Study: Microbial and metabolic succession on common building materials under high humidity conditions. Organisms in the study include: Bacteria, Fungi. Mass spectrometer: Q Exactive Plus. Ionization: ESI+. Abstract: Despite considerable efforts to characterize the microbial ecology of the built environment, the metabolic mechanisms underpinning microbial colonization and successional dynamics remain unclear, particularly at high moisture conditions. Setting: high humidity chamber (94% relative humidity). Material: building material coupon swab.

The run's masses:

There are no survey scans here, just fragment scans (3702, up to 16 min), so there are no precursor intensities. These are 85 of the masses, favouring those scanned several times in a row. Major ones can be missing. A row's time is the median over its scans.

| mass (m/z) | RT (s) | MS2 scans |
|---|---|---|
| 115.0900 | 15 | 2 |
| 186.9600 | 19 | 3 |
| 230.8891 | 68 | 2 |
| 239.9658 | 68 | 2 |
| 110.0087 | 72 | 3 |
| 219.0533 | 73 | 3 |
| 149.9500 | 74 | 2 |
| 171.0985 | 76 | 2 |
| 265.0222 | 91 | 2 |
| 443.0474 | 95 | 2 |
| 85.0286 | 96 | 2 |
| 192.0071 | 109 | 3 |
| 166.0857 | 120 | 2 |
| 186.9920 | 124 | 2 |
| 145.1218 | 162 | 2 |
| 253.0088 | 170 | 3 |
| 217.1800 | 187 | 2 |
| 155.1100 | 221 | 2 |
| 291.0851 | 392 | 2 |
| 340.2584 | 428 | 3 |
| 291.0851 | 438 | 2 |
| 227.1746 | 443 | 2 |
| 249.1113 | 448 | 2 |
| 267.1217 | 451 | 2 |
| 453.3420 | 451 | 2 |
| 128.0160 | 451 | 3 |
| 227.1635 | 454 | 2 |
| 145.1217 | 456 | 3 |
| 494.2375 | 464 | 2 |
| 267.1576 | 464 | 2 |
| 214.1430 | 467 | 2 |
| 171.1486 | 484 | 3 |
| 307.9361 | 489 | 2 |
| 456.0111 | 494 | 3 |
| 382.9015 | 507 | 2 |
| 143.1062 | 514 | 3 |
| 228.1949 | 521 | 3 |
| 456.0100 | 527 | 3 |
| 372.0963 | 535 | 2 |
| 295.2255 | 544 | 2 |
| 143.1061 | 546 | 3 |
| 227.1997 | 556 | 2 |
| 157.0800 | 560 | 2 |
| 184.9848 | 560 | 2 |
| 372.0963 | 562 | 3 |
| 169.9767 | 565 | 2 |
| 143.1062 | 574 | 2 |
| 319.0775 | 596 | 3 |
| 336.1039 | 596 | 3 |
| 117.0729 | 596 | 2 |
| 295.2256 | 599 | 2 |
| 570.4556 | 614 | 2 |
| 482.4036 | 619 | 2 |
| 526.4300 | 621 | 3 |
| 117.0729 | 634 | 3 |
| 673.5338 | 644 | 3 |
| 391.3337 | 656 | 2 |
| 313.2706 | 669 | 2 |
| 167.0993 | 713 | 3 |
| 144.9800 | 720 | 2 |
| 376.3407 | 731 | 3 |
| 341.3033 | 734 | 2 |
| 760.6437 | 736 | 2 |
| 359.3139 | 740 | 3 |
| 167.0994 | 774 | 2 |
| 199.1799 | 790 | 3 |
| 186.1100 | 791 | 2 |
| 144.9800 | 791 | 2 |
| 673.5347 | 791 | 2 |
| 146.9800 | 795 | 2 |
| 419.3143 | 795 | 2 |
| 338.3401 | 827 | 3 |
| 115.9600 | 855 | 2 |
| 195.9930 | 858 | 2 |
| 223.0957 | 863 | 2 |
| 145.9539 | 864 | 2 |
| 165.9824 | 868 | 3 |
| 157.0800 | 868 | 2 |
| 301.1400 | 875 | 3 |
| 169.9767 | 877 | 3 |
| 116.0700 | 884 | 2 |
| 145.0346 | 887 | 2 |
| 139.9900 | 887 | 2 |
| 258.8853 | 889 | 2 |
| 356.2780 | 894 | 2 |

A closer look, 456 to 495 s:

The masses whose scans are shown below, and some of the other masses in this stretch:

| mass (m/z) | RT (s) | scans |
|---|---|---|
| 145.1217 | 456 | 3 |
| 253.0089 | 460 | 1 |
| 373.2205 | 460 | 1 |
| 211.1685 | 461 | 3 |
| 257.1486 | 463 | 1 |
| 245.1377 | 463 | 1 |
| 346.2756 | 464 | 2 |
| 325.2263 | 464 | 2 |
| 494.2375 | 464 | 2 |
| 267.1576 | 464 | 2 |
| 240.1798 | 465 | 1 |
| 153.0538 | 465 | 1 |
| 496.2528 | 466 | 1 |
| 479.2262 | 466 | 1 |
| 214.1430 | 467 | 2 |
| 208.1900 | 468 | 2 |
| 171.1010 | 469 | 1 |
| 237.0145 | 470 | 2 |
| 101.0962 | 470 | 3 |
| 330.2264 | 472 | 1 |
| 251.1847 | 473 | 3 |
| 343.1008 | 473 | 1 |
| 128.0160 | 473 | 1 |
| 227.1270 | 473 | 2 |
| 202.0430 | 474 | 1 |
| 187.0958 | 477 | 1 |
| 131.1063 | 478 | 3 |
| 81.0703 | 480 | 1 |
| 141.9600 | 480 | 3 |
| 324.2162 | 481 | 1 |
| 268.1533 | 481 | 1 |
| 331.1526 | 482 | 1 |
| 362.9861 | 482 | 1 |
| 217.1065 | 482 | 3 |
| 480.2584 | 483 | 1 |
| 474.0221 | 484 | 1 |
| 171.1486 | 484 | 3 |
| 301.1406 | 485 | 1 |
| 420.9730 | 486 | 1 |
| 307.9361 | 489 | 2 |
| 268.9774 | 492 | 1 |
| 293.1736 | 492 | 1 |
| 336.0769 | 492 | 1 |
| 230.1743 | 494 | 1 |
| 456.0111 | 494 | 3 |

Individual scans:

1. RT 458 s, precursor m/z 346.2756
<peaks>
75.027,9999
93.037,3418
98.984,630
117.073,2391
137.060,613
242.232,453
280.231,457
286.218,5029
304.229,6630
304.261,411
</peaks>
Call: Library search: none. Tentative formulas, best first: C19H40NO2S+ 0.13. Losses from the precursor: C3H6 to 304.229.

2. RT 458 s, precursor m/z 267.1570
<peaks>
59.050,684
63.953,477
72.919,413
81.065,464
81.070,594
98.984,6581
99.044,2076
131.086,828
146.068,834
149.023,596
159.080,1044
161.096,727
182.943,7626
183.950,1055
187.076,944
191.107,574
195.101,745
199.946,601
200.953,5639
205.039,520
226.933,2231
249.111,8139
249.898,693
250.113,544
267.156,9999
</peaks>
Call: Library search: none. No confident formula. Fragments with one fitting formula: 81.070 C6H9+, 59.050 C3H7O+.

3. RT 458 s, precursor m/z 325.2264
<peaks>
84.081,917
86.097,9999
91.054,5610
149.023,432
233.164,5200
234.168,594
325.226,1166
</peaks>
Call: Composition C21H29N2O+; not identified further.
Fragment ions:
325.226: C21H29N2O+ precursor
233.164: C14H21N2O+ loss of C7H8
91.054: C7H7+
86.097: C5H12N+
84.081: C5H10N+

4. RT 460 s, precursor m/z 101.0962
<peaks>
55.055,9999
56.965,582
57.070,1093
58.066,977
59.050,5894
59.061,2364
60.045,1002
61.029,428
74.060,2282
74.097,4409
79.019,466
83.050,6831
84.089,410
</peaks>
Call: C6H13O+; most likely C6H12O as [M+H]+. No structure assigned.
Candidates for C6H12O [M+H]+, with the chance of each:
Methyl isobutyl ketone, CC(=O)CC(C)C, p=46%
something else, p=54%
Fragment ions:
59.050: C3H7O+ loss of C3H6
57.070: C4H9+ loss of C2H4O
55.055: C4H7+ loss of C2H6O

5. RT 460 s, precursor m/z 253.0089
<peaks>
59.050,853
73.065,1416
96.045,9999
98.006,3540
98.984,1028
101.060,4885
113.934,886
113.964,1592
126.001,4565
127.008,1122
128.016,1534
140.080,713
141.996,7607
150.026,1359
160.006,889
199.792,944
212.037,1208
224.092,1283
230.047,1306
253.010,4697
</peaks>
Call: [M+H]+ of C10H8N2O2S2; probably Dipyrithione, [O-][n+]1ccccc1SSc1cccc[n+]1[O-] or a near isomer. Class: Pyridines and derivatives.
Candidates for C10H8N2O2S2 [M+H]+, with the chance of each:
Dipyrithione, [O-][n+]1ccccc1SSc1cccc[n+]1[O-], p=43%
something else, p=57%
Fragment ions:
253.010: C10H9N2O2S2+ precursor
141.996: C5H4NO2S+
128.016: C5H6NOS+
127.008: C5H5NOS+•
126.001: C5H4NOS+
113.964: C3NO2S+
98.006: C4H4NS+
96.045: C5H6NO+

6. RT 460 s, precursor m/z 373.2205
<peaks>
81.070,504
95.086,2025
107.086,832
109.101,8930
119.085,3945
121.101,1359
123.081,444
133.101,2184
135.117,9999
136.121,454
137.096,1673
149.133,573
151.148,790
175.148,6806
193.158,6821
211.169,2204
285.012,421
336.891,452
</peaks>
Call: C19H33O7+; most likely C19H32O7 as [M+H]+. No structure assigned.
Candidates for C19H32O7 [M+H]+, with the chance of each:
CC1=CC(=O)CC(C)(C)C1CCC(C)OC1OC(CO)C(O)C(O)C1O, p=12%
something else, p=88%
Fragment ions:
211.169: C13H23O2+
193.158: C13H21O+
175.148: C13H19+
151.148: C11H19+
149.133: C11H17+
137.096: C9H13O+
135.117: C10H15+
133.101: C10H13+
123.081: C8H11O+
121.101: C9H13+
119.085: C9H11+
109.101: C8H13+
107.086: C8H11+
95.086: C7H11+
81.070: C6H9+

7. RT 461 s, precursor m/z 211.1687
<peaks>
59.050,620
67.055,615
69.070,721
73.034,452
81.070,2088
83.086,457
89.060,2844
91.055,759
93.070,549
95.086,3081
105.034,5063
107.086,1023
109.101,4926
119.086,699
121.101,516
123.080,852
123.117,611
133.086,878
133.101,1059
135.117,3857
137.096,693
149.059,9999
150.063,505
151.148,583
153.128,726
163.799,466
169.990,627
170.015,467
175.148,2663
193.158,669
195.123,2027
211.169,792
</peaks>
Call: C13H23O2+; most likely C13H22O2 as [M+H]+. No structure assigned.
Fragment ions:
211.169: C13H23O2+ precursor
193.158: C13H21O+ loss of H2O
175.148: C13H19+ loss of 2 H2O
153.128: C10H17O+ loss of C3H6O
151.148: C11H19+ loss of C2H4O2
137.096: C9H13O+ loss of C4H10O
135.117: C10H15+ loss of C3H8O2
133.101: C10H13+
123.117: C9H15+ loss of C4H8O2
123.080: C8H11O+ loss of C5H12O
121.101: C9H13+ loss of C4H10O2
109.101: C8H13+
107.086: C8H11+
95.086: C7H11+
93.070: C7H9+
91.055: C7H7+
83.086: C6H11+
81.070: C6H9+
69.070: C5H9+
67.055: C5H7+
59.050: C3H7O+

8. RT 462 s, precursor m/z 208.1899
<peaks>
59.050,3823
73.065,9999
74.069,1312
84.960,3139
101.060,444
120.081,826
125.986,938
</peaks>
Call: C10H26NO3+; most likely C10H22O3 as [M+NH4]+. No structure assigned. Class: Organooxygen compounds.
Fragment ions:
101.060: C5H9O2+
73.065: C4H9O+
59.050: C3H7O+

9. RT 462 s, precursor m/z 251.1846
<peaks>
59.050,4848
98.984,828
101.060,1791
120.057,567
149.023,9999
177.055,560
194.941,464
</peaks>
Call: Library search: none. No confident formula. Fragments with one fitting formula: 59.050 C3H7O+.

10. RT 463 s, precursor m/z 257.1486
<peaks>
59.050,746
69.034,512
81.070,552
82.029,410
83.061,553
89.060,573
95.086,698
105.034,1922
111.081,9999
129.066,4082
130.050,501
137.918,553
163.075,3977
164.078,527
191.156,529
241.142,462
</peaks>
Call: Tentative composition C12H21N2O4+.
Candidates for C12H20N2O4 [M+H]+, with the chance of each:
N(2)-[(2E)-3-methylhex-2-enoyl]-glutamine, CCCC(C)=CC(=O)NC(CCC(N)=O)C(=O)O, p=12%
COC1(OCC2CCCCC2=O)N=NC(C)(C)O1, p=4%
something else, p=84%
Fragment ions:
163.075: C10H11O2+
130.050: C5H8NO3+
129.066: C5H9N2O2+
111.081: C7H11O+
105.034: C7H5O+
95.086: C7H11+
89.060: C4H9O2+
83.061: C4H7N2+
82.029: C4H4NO+
81.070: C6H9+
69.034: C4H5O+
59.050: C3H7O+

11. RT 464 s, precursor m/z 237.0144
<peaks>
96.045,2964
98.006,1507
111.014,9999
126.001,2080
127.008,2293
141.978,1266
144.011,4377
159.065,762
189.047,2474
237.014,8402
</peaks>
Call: Tentative composition C10H9N2OS2+.
Candidates for C10H8N2OS2 [M+H]+, with the chance of each:
1-oxido-2-(pyridin-2-yldisulfanyl)pyridin-1-ium, [O-][n+]1ccccc1SSc1ccccn1, p=17%
2-pyridin-2-ylsulfinylsulfanylpyridine, [O-][S+](Sc1ccccn1)c1ccccn1, p=7%
something else, p=76%
Fragment ions:
237.014: C10H9N2OS2+ precursor
189.047: C10H9N2S+ loss of OS
141.978: C5H4NS2+ loss of C5H5NO
127.008: C5H5NOS+•
126.001: C5H4NOS+
111.014: C5H5NS+•
98.006: C4H4NS+
96.045: C5H6NO+

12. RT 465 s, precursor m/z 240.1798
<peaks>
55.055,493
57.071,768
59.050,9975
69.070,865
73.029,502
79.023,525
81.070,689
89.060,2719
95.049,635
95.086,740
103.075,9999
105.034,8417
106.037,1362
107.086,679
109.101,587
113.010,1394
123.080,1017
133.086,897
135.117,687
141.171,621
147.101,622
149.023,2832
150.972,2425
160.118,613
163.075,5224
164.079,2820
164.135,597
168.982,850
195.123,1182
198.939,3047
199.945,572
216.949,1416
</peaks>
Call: [M+NH4]+ of C10H22O5, probably Tetraglyme, COCCOCCOCCOCCOC.

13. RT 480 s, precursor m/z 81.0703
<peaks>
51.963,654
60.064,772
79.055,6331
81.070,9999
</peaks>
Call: Composition C6H9+; not identified further. Possibly formed in the source.

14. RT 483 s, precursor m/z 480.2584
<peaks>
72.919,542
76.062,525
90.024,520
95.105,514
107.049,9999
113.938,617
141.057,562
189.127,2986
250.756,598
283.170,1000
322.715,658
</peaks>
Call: Tentatively OCC1OC(OC(CCCCc2ccc(O)cc2)CCc2ccc(O)cc2)C(O)C(O)C1O or a related isomer (C25H34O8, [M+NH4]+).
Fragment ions:
283.170: C19H23O2+
189.127: C13H17O+
107.049: C7H7O+

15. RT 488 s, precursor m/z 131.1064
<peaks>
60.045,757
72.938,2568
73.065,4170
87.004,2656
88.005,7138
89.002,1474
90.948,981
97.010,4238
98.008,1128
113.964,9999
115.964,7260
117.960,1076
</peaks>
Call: C7H15O2+; most likely C7H14O2 as [M+H]+. No structure assigned. Some main peaks are unassigned, so the spectrum may be mixed.

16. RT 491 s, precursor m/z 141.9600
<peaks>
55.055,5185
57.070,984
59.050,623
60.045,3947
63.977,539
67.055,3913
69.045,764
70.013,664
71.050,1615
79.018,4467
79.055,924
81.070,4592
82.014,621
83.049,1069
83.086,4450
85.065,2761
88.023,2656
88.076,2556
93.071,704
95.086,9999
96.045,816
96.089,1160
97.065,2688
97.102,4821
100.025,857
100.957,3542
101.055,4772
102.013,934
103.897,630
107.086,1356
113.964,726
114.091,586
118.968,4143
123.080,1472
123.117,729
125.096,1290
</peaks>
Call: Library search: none. No confident formula.

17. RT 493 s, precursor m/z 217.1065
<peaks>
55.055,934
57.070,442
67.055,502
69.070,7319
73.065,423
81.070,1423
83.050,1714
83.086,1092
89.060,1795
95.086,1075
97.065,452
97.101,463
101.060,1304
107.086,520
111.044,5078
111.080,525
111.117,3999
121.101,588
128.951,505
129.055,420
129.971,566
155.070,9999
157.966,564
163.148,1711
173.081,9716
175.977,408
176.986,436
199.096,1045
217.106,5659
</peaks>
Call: C10H17O5+; most likely C10H16O5 as [M+H]+. No structure assigned.
Fragment ions:
217.106: C10H17O5+ precursor
199.096: C10H15O4+ loss of H2O
173.081: C8H13O4+ loss of C2H4O
155.070: C8H11O3+ loss of C2H6O2
129.055: C6H9O3+ loss of C4H8O2
121.101: C9H13+ loss of CH4O5
111.117: C8H15+
111.080: C7H11O+
111.044: C6H7O2+
107.086: C8H11+
101.060: C5H9O2+
97.101: C7H13+
97.065: C6H9O+
95.086: C7H11+
89.060: C4H9O2+
83.086: C6H11+
83.050: C5H7O+
81.070: C6H9+
73.065: C4H9O+
69.070: C5H9+
67.055: C5H7+
57.070: C4H9+
55.055: C4H7+

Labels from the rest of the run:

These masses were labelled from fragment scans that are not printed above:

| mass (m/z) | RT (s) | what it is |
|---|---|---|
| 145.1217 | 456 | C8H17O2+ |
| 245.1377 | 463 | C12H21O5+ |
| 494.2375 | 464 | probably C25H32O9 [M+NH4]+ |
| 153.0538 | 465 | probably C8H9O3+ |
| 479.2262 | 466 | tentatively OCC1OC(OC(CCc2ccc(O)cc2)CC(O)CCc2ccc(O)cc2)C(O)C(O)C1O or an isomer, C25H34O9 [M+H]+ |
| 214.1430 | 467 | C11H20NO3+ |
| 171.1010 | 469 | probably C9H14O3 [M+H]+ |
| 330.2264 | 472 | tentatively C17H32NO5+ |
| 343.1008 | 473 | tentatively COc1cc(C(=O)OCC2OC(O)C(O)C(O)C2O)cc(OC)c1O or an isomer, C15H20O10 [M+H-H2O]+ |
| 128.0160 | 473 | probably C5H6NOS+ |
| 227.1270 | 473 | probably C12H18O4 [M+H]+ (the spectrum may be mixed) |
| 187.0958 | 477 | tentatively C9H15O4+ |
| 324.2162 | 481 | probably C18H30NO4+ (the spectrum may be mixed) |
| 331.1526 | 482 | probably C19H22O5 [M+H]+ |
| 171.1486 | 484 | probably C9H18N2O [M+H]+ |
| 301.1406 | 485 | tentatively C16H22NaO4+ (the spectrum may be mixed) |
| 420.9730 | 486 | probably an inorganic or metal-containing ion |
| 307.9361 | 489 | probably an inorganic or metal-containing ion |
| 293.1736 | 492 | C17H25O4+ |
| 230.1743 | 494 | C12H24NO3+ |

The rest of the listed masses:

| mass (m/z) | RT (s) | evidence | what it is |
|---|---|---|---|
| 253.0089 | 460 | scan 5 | likely Dipyrithione or an isomer, C10H8N2O2S2 [M+H]+, usually a lab contaminant |
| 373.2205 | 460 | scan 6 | probably C19H32O7 [M+H]+ |
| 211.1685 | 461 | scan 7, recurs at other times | probably C13H22O2 [M+H]+ (perhaps background, or a peak's tail) |
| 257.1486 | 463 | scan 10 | tentatively C12H21N2O4+ |
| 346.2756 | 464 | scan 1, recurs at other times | not assigned (perhaps background, or a peak's tail) |
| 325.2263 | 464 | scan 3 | C21H29N2O+ |
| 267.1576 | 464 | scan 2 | not assigned |
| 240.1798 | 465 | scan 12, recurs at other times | likely Tetraglyme, C10H22O5 [M+NH4]+, usually a lab contaminant (perhaps background, or a peak's tail) |
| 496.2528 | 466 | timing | probably [M+NH4]+ of the molecule that gives 479.2262 (C25H34O9) |
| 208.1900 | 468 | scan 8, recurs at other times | probably C10H22O3 [M+NH4]+ (perhaps background, or a peak's tail) |
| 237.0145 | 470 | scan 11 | tentatively C10H9N2OS2+ |
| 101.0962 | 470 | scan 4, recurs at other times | probably C6H12O [M+H]+ (perhaps background, or a peak's tail) |
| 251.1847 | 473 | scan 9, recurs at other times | not assigned (perhaps background, or a peak's tail) |
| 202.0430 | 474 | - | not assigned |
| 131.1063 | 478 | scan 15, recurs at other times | probably C7H14O2 [M+H]+ (the spectrum may be mixed) (perhaps background, or a peak's tail) |
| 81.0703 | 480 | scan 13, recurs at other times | probably C6H9+ (perhaps background, or a peak's tail) |
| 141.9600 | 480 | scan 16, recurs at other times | not assigned (perhaps background, or a peak's tail) |
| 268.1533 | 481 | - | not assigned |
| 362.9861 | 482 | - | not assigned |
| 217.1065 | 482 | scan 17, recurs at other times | probably C10H16O5 [M+H]+ (perhaps background, or a peak's tail) |
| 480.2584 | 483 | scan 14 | tentatively OCC1OC(OC(CCCCc2ccc(O)cc2)CCc2ccc(O)cc2)C(O)C(O)C1O or an isomer, C25H34O8 [M+NH4]+ |
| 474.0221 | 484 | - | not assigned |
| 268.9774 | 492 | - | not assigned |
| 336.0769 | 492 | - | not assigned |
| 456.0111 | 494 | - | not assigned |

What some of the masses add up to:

- At 466 s, 2 masses probably come from one molecule, tentatively OCC1OC(OC(CCc2ccc(O)cc2)CC(O)CCc2ccc(O)cc2)C(O)C(O)C1O or an isomer (C25H34O9): 479.2262 [M+H]+ and 496.2528 [M+NH4]+.